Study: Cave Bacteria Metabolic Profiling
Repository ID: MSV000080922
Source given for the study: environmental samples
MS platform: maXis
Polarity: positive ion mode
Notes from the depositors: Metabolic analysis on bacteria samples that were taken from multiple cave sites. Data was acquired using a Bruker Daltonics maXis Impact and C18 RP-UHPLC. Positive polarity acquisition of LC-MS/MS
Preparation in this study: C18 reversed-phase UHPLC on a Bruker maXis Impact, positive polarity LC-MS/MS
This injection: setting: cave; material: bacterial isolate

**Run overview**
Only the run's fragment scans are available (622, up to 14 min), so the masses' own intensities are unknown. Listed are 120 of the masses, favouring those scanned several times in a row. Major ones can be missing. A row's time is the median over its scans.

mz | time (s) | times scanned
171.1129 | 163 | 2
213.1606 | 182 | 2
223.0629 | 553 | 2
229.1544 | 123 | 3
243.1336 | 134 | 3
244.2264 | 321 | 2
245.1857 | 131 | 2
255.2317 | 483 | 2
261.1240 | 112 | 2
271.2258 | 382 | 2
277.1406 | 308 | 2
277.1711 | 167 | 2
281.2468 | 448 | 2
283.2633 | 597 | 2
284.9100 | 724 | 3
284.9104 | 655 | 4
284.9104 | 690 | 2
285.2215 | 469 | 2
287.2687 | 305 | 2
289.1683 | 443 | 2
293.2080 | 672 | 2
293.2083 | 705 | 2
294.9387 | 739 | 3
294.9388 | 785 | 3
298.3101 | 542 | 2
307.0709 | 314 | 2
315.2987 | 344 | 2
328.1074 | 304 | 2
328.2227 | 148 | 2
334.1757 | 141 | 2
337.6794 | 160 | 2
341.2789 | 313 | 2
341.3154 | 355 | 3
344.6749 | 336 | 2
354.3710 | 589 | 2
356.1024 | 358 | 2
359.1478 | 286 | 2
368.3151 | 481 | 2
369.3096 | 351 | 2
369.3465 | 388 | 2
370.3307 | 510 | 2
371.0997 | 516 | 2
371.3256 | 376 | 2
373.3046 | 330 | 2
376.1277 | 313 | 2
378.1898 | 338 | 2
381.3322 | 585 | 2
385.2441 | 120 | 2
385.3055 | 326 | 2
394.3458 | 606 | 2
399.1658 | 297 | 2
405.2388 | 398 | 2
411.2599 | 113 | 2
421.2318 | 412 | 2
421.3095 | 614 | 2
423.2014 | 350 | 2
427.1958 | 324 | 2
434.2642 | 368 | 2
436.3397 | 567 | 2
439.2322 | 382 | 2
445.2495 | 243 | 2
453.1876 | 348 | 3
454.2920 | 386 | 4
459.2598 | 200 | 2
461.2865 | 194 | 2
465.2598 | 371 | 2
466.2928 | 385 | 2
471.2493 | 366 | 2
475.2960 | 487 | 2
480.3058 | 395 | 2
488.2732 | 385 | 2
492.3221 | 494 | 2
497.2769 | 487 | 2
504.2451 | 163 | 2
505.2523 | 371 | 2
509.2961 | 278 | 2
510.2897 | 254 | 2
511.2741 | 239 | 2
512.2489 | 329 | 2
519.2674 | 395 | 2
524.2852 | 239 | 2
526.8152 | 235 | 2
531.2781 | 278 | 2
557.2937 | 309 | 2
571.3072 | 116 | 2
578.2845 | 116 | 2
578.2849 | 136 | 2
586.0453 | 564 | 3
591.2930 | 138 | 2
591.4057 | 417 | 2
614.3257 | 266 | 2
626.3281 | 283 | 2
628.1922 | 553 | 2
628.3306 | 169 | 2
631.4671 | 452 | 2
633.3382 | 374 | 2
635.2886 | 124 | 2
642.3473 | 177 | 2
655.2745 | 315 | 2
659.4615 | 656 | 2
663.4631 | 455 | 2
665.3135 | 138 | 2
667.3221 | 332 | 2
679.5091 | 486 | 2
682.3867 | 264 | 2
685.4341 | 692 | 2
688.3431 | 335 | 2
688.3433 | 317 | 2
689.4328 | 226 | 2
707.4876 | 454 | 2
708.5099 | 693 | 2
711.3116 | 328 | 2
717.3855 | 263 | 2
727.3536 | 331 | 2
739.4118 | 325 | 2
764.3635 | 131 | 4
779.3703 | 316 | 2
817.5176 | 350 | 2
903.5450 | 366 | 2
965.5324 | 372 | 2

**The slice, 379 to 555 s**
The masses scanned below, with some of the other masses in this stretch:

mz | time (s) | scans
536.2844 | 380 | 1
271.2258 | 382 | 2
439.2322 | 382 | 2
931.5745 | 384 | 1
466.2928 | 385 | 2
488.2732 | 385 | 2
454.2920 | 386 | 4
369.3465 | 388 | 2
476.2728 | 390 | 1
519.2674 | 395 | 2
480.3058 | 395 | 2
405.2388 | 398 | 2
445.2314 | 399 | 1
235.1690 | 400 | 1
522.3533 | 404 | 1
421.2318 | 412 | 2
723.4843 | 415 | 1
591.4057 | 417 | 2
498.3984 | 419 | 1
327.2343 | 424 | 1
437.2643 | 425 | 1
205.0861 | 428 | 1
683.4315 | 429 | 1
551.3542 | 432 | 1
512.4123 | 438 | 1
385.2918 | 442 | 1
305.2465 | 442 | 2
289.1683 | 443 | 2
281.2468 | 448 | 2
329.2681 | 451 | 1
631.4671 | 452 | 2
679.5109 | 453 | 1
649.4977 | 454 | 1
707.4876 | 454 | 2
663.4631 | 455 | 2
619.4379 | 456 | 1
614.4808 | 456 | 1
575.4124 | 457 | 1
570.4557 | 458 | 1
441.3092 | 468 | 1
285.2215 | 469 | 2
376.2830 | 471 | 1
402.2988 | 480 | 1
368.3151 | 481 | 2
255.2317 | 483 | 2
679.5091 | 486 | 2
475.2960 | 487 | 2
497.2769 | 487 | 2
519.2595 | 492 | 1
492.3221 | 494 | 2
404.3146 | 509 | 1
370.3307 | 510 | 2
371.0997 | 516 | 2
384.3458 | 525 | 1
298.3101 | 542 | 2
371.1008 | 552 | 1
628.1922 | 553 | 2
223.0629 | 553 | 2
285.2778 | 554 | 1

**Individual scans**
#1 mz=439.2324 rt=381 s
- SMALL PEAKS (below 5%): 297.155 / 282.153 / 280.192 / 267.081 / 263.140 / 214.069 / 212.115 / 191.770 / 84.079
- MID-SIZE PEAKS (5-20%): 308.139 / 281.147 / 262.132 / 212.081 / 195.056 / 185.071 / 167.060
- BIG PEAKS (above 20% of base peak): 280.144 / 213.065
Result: C24H31N4O4+; most likely C24H30N4O4 as [M+H]+. No structure assigned.
Peak formulas, by exact mass:
167.060 C11H7N2+
185.071 C11H9N2O+
195.056 C12H7N2O+
212.081 C12H10N3O+
213.065 C12H9N2O2+
262.132 C17H16N3+ (C7H15NO4 lost)
280.144 C17H18N3O+ (C7H13NO3 lost)
308.139 C18H18N3O2+ (C6H13NO2 lost)

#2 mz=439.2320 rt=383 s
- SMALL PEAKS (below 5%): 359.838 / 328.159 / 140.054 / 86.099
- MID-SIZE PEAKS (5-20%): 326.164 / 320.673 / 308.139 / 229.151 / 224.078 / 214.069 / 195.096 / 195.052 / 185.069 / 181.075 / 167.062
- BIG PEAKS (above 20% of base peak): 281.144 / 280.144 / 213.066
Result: C24H31N4O4+; most likely C24H30N4O4 as [M+H]+. No structure assigned. Likely class: Carboxylic acids and derivatives.
Peak formulas, by exact mass:
167.062 C11H7N2+
181.075 C12H9N2+
195.052 C7H7N4O3+
213.066 C12H9N2O2+
280.144 C17H18N3O+ (C7H13NO3 lost)
308.139 C18H18N3O2+ (C6H13NO2 lost)
326.164 C22H20N3+

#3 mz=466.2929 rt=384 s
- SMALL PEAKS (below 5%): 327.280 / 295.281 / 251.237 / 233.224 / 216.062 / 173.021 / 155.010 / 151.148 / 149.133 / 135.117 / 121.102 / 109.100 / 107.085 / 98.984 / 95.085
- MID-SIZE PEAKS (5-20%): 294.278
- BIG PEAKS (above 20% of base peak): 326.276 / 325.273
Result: Lipid: LPE 17:1 (C22H44NO7P, [M+H]+).
Peak formulas, by exact mass:
135.117 C10H15+
294.278 C19H36NO+ (C3H9O6P lost)
325.273 C20H37O3+ (C2H8NO4P lost)

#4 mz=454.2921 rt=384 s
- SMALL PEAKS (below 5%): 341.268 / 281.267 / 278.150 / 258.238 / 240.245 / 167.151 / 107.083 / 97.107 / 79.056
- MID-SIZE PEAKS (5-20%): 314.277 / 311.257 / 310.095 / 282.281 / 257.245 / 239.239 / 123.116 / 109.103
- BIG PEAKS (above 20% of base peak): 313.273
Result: LPE 16:0, C21H44NO7P, [M+H]+; lysophosphatidylethanolamine by its class-specific fragments.
Peak formulas, by exact mass:
109.103 C8H13+
123.116 C9H15+
239.239 C16H31O+
257.245 C16H33O2+ (C5H12NO5P lost)
282.281 C18H36NO+ (C3H9O6P lost)
311.257 C19H35O3+
313.273 C19H37O3+ (C2H8NO4P lost)

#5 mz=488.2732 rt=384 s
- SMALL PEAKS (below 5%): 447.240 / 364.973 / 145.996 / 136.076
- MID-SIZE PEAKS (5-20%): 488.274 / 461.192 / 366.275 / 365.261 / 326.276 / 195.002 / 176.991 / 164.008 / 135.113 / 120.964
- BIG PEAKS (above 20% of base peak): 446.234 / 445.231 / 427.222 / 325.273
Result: Appears at about the same time as scan 3, and the two masses fit one molecule, C22H44NO7P, as [M+H]+ there and [M+Na]+ here. So this ion is probably C22H44NNaO7P+.
Peak formulas, by exact mass:
145.996 C2H6NNaO3P+
164.008 C2H8NNaO4P+
176.991 C3H7NaO5P+
195.002 C3H9NaO6P+
366.275 C18H41NO4P+ (C4H3NaO3 lost)
427.222 C20H37NaO6P+ (C2H7NO lost)
445.231 C20H39NaO7P+ (C2H5N lost)
488.274 C22H44NNaO7P+ precursor

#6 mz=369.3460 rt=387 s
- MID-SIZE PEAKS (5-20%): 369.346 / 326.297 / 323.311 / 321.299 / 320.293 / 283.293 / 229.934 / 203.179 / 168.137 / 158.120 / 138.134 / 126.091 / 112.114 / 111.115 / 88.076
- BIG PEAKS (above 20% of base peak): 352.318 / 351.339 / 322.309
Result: Composition C22H45N2O2+; not identified further. A better scan would help confirm this.
Peak formulas, by exact mass:
88.076 C4H10NO+
126.091 C7H12NO+
158.120 C8H16NO2+
168.137 C10H18NO+
320.293 C21H38NO+
322.309 C21H40NO+ (CH5NO lost)
351.339 C22H43N2O+ (H2O lost)
352.318 C22H42NO2+ (NH3 lost)
369.346 C22H45N2O2+ precursor

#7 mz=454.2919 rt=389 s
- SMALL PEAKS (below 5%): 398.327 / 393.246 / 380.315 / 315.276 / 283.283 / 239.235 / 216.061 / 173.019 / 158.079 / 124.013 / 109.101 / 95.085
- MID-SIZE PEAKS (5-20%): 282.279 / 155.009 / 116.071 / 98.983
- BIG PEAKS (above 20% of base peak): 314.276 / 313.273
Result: Lipid: LPE 16:0 (C21H44NO7P, [M+H]+).
Peak formulas, by exact mass:
98.983 H4O4P+
116.071 C5H10NO2+
155.009 C3H8O5P+
282.279 C18H36NO+ (C3H9O6P lost)
313.273 C19H37O3+ (C2H8NO4P lost)

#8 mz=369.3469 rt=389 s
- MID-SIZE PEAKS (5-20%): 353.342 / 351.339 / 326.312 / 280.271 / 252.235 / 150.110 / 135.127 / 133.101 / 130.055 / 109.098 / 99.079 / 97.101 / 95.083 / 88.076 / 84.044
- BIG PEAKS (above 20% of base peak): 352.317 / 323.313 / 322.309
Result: Composition C22H45N2O2+; not identified further.
Peak formulas, by exact mass:
84.044 C4H6NO+
88.076 C4H10NO+
97.101 C7H13+
133.101 C10H13+
252.235 C16H30NO+ (C6H15NO lost)
322.309 C21H40NO+ (CH5NO lost)
351.339 C22H43N2O+ (H2O lost)

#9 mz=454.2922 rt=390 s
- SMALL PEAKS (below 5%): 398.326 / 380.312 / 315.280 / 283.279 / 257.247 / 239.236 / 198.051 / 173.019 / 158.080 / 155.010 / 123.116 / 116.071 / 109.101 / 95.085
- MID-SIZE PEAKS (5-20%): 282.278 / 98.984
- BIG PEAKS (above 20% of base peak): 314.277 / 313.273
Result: Level 3: LPE 16:0 | C21H44NO7P | [M+H]+. The spectrum gives chain length, not branching or attachment site.
Peak formulas, by exact mass:
98.984 H4O4P+
116.071 C5H10NO2+
155.010 C3H8O5P+
282.278 C18H36NO+ (C3H9O6P lost)
313.273 C19H37O3+ (C2H8NO4P lost)

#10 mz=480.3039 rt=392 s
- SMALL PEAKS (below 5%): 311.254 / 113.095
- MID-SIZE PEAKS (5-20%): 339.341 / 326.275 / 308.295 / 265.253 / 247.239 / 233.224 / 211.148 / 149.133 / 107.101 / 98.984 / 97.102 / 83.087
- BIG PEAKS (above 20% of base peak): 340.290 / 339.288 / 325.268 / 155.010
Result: Ion formula probably C23H47NO7P+. Likely class: Glycerophospholipids.
Peak formulas, by exact mass:
83.087 C6H11+
97.102 C7H13+
98.984 H4O4P+
113.095 C7H13O+
149.133 C11H17+
155.010 C3H8O5P+
233.224 C17H29+
247.239 C18H31+
265.253 C18H33O+
308.295 C20H38NO+ (C3H9O6P lost)
339.288 C21H39O3+ (C2H8NO4P lost)

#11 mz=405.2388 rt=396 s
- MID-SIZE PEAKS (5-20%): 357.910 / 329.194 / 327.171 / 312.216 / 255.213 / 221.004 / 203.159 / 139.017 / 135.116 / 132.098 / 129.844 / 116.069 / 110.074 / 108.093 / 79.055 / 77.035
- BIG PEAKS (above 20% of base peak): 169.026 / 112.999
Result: Ion formula probably C20H38O6P+. This ion alone may not settle the call.
Peak formulas, by exact mass:
79.055 C6H7+
112.999 CH6O4P+
135.116 C10H15+
169.026 C4H10O5P+
255.213 C19H27+
327.171 C17H28O4P+

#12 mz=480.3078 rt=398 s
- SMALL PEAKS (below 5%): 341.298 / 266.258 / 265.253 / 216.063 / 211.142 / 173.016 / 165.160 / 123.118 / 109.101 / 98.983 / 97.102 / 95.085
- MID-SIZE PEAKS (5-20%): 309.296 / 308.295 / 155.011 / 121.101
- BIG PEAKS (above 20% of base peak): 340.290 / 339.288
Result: Lipid: LPE 18:1 (C23H46NO7P, [M+H]+). The chain is known only by its carbons and double bonds.
Peak formulas, by exact mass:
98.983 H4O4P+
109.101 C8H13+
121.101 C9H13+
123.118 C9H15+
155.011 C3H8O5P+
265.253 C18H33O+
308.295 C20H38NO+ (C3H9O6P lost)
339.288 C21H39O3+ (C2H8NO4P lost)

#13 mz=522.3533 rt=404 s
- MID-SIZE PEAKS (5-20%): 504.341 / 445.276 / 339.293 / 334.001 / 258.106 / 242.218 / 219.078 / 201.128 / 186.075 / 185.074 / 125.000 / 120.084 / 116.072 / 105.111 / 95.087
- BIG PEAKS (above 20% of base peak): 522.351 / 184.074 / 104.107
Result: Lipid: LPC 18:1 (C26H52NO7P, [M+H]+). The chain is known only by its carbons and double bonds.
Peak formulas, by exact mass:
95.087 C7H11+
104.107 C5H14NO+
116.072 C5H10NO2+
125.000 C2H6O4P+
184.074 C5H15NO4P+
201.128 C14H17O+
219.078 C9H16O4P+
445.276 C23H42O6P+
504.341 C26H51NO6P+ (H2O lost)
522.351 C26H53NO7P+ precursor

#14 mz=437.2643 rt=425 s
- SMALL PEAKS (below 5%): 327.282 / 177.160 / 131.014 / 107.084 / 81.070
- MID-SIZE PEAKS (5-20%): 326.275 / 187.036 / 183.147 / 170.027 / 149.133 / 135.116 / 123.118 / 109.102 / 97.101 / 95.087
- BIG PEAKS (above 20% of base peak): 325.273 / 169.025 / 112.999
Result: C21H42O7P+; most likely C21H41O7P as [M+H]+. No structure assigned.
Peak formulas, by exact mass:
81.070 C6H9+
95.087 C7H11+
97.101 C7H13+
107.084 C8H11+
109.102 C8H13+
112.999 CH6O4P+
123.118 C9H15+
135.116 C10H15+
149.133 C11H17+
169.025 C4H10O5P+
187.036 C4H12O6P+
325.273 C20H37O3+ (CH5O4P lost)
Possible structures for C21H41O7P [M+H]+ (probability):
CCCCCCCC=CCCCCCCCC(=O)OCC(O)COP(=O)(O)OC (in silico), p=0.16
something else, p=0.84

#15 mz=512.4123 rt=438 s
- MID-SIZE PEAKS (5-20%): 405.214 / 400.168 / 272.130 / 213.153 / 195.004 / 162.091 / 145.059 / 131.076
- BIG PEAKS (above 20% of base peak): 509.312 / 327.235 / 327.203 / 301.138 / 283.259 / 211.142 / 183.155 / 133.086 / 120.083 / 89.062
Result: Ion formula probably C26H58NO8+. A better scan would help confirm this. Much of the strong signal is not assigned to this ion.

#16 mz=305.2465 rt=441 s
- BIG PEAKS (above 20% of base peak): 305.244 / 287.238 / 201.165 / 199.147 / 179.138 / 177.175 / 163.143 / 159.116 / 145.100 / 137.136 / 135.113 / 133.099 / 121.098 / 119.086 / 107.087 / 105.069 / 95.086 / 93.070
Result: Composition C20H33O2+; not identified further.
Peak formulas, by exact mass:
93.070 C7H9+
95.086 C7H11+
105.069 C8H9+
107.087 C8H11+ (C12H22O2 lost)
119.086 C9H11+ (C11H22O2 lost)
145.100 C11H13+ (C9H20O2 lost)
159.116 C12H15+ (C8H18O2 lost)
201.165 C15H21+ (C5H12O2 lost)
287.238 C20H31O+ (H2O lost)
305.244 C20H33O2+ precursor

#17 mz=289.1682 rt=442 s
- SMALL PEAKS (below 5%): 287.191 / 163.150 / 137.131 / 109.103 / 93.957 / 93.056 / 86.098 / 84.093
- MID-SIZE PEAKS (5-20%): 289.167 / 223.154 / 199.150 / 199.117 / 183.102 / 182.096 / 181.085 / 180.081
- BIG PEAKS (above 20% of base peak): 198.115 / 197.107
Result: Tentatively DTPD, Cc1ccccc1Nc1ccc(Nc2ccccc2C)cc1 (C20H20N2, [M+H]+). Likely class: Benzene and substituted derivatives.
Peak formulas, by exact mass:
180.081 C13H10N+ (C7H11N lost)
182.096 C13H12N+ (C7H9N lost)
197.107 C13H13N2+ (C7H8 lost)
289.167 C20H21N2+ precursor
Possible structures for C20H20N2 [M+H]+ (probability):
DTPD, Cc1ccccc1Nc1ccc(Nc2ccccc2C)cc1, p=0.64
1-N,4-N-bis(4-methylphenyl)benzene-1,4-diamine, Cc1ccc(Nc2ccc(Nc3ccc(C)cc3)cc2)cc1, p=0.08
1-N,4-N-bis(3-methylphenyl)benzene-1,4-diamine, Cc1cccc(Nc2ccc(Nc3cccc(C)c3)cc2)c1, p=0.03
something else, p=0.25

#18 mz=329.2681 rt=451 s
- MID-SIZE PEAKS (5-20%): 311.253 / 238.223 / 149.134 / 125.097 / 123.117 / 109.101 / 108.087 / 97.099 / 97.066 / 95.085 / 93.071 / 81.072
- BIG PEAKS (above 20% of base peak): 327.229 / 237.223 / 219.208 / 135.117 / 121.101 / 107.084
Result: Composition C19H37O4+; not identified further. Likely class: Glycerolipids.
Peak formulas, by exact mass:
81.072 C6H9+
93.071 C7H9+
95.085 C7H11+
97.066 C6H9O+
107.084 C8H11+
109.101 C8H13+
121.101 C9H13+
123.117 C9H15+
125.097 C8H13O+
135.117 C10H15+
149.134 C11H17+
237.223 C16H29O+ (C3H8O3 lost)

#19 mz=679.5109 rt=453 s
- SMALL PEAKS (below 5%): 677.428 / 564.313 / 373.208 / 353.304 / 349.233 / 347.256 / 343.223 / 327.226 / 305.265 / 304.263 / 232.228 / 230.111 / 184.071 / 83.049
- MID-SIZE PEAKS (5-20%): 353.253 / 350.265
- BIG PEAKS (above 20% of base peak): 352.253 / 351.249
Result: Ion formula probably C38H72NaO8+.
Peak formulas, by exact mass:
349.233 C19H34NaO4+
351.249 C19H36NaO4+

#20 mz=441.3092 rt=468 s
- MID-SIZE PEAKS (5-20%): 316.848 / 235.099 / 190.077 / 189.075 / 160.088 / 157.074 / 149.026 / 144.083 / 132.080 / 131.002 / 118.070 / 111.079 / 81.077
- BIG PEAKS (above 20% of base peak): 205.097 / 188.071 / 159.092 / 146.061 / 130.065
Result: C27H41N2O3+; most likely C27H40N2O3 as [M+H]+. No structure assigned. Likely class: Carboxylic acids and derivatives.
Peak formulas, by exact mass:
111.079 C7H11O+
130.065 C9H8N+
132.080 C9H10N+
144.083 C10H10N+
146.061 C9H8NO+
159.092 C10H11N2+
188.071 C11H10NO2+
205.097 C11H13N2O2+

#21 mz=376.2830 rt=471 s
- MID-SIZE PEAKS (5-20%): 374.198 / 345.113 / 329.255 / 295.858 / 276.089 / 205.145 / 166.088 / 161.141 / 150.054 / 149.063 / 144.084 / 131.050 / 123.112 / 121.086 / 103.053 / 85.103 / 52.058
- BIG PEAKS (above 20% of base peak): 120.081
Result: Tentatively N-Tetradecanoylphenylalanine, CCCCCCCCCCCCCC(=O)NC(Cc1ccccc1)C(=O)O or a related isomer (C23H37NO3, [M+H]+).
Peak formulas, by exact mass:
85.103 C6H13+
103.053 C8H7+
120.081 C8H10N+
131.050 C9H7O+
150.054 C8H8NO2+
166.088 C9H12NO2+
Possible structures for C23H37NO3 [M+H]+ (probability):
N-Tetradecanoylphenylalanine, CCCCCCCCCCCCCC(=O)NC(Cc1ccccc1)C(=O)O, p=0.43
something else, p=0.57

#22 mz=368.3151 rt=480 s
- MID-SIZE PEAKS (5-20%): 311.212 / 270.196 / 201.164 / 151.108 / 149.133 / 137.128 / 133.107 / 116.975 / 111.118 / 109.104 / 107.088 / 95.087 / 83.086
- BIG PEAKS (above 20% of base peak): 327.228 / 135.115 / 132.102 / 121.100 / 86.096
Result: C22H42NO3+; most likely C22H41NO3 as [M+H]+. No structure assigned.
Peak formulas, by exact mass:
83.086 C6H11+
86.096 C5H12N+
95.087 C7H11+
107.088 C8H11+
111.118 C8H15+
121.100 C9H13+
132.102 C6H14NO2+
149.133 C11H17+
201.164 C15H21+

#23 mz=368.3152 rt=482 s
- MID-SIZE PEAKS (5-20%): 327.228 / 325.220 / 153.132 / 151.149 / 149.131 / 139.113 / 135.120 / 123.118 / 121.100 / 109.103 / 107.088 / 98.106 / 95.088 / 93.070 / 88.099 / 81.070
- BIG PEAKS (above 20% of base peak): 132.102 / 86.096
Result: C22H42NO3+; most likely C22H41NO3 as [M+H]+. No structure assigned. Likely class: Carboxylic acids and derivatives.
Peak formulas, by exact mass:
81.070 C6H9+
86.096 C5H12N+
93.070 C7H9+
109.103 C8H13+
121.100 C9H13+
123.118 C9H15+
132.102 C6H14NO2+
139.113 C9H15O+
149.131 C11H17+
151.149 C11H19+

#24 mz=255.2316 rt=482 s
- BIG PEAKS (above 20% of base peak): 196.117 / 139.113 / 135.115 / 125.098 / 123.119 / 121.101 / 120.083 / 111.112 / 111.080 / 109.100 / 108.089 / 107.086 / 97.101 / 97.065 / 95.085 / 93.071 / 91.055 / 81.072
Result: Composition C16H31O2+; not identified further.
Peak formulas, by exact mass:
91.055 C7H7+
93.071 C7H9+
95.085 C7H11+ (C9H20O2 lost)
97.065 C6H9O+ (C10H22O lost)
97.101 C7H13+ (C9H18O2 lost)
107.086 C8H11+
109.100 C8H13+ (C8H18O2 lost)
111.080 C7H11O+ (C9H20O lost)
121.101 C9H13+
125.098 C8H13O+ (C8H18O lost)
135.115 C10H15+
139.113 C9H15O+ (C7H16O lost)

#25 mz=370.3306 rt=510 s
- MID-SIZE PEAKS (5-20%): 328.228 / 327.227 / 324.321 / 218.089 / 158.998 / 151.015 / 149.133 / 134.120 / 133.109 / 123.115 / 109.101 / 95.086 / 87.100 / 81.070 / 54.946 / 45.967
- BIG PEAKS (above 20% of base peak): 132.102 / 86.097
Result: Composition C22H44NO3+; not identified further.
Peak formulas, by exact mass:
81.070 C6H9+
86.097 C5H12N+
95.086 C7H11+
109.101 C8H13+
123.115 C9H15+
132.102 C6H14NO2+
149.133 C11H17+

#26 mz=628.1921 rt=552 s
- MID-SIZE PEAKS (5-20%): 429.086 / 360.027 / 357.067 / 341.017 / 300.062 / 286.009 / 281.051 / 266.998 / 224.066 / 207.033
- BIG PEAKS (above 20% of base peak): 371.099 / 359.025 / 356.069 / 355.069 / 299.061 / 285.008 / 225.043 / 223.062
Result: Formula only (level 4): ion C27H34NO16+; adduct uncertain.
Peak formulas, by exact mass:
266.998 C7H7O11+
281.051 C9H13O10+
285.008 C7H9O12+
299.061 C9H15O11+
356.069 C7H18NO15+
357.067 C11H17O13+
359.025 C13H11O12+
371.099 C16H19O10+
429.086 C14H21O15+ (C13H13NO lost)

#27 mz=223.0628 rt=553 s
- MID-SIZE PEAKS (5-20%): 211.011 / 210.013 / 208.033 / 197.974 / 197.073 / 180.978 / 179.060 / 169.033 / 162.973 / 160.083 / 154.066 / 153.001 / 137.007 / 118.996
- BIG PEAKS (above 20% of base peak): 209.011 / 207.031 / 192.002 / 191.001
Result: Ion formula probably C11H11O5+. Possibly formed in the source. Much of the strong signal is not assigned to this ion.

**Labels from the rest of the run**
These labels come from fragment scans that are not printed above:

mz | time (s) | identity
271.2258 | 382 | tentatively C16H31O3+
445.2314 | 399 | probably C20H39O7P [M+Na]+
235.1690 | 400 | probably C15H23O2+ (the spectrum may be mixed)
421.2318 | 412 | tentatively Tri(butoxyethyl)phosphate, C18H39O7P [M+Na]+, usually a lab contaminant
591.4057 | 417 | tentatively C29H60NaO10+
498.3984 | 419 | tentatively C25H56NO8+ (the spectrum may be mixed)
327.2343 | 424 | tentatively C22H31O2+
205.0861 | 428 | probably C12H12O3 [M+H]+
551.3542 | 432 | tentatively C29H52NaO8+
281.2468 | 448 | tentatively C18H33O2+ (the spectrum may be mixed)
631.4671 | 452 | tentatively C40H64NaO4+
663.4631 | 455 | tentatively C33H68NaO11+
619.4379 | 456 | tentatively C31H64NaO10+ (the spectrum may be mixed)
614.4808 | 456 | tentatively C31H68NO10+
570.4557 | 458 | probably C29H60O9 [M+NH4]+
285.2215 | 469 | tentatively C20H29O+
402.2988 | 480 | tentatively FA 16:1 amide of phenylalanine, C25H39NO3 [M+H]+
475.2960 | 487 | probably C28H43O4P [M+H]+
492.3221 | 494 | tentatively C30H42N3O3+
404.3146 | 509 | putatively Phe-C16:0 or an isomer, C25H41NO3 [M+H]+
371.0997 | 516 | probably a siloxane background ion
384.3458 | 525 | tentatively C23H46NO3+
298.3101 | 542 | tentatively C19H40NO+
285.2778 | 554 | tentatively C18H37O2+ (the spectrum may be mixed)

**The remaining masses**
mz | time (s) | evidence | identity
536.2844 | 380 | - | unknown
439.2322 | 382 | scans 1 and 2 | probably C24H30N4O4 [M+H]+
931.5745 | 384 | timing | probably [2M+H]+ of the molecule that gives 466.2928 (LPE 17:1)
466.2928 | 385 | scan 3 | LPE 17:1, C22H44NO7P [M+H]+
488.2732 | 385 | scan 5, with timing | probably [M+Na]+ of the molecule that gives 466.2928 (LPE 17:1)
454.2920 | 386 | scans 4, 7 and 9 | LPE 16:0, C21H44NO7P [M+H]+
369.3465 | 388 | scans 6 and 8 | probably C22H45N2O2+
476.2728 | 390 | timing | probably [M+Na]+ of the molecule that gives 454.2920 (LPE 16:0)
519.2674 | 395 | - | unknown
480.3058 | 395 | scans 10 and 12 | LPE 18:1, C23H46NO7P [M+H]+
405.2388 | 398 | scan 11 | tentatively C20H38O6P+
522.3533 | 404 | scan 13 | LPC 18:1, C26H52NO7P [M+H]+
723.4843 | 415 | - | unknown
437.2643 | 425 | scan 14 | probably C21H41O7P [M+H]+
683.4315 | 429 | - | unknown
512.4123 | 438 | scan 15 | tentatively C26H58NO8+ (the spectrum may be mixed)
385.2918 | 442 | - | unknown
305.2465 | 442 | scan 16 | C20H33O2+
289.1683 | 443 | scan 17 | tentatively DTPD, C20H20N2 [M+H]+, usually a lab contaminant
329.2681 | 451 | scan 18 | C19H37O4+
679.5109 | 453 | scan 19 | tentatively C38H72NaO8+
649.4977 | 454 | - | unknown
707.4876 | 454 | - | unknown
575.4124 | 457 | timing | probably [M+Na]+ of the molecule that gives 570.4557 (C29H60O9)
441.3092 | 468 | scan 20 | probably C27H40N2O3 [M+H]+
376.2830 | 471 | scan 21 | tentatively N-Tetradecanoylphenylalanine or an isomer, C23H37NO3 [M+H]+
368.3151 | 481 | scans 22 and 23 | probably C22H41NO3 [M+H]+
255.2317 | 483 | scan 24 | C16H31O2+
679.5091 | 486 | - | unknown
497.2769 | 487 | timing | probably [M+Na]+ of the molecule that gives 475.2960 (C28H43O4P)
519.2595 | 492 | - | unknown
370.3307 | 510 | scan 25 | C22H44NO3+
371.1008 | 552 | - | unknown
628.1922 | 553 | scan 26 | C27H34NO16+
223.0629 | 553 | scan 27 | tentatively C11H11O5+ (the spectrum may be mixed)

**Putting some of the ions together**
- At 385 s, 3 masses probably come from one molecule, LPE 17:1 (C22H44NO7P): 466.2928 [M+H]+, 488.2732 [M+Na]+ and 931.5745 [2M+H]+.
- At 386 s, 2 masses probably come from one molecule, LPE 16:0 (C21H44NO7P): 454.2920 [M+H]+ and 476.2728 [M+Na]+.
- At 458 s, 2 masses probably come from one molecule, C29H60O9: 570.4557 [M+NH4]+ and 575.4124 [M+Na]+.
- At 487 s, 2 masses probably come from one molecule, C28H43O4P: 475.2960 [M+H]+ and 497.2769 [M+Na]+.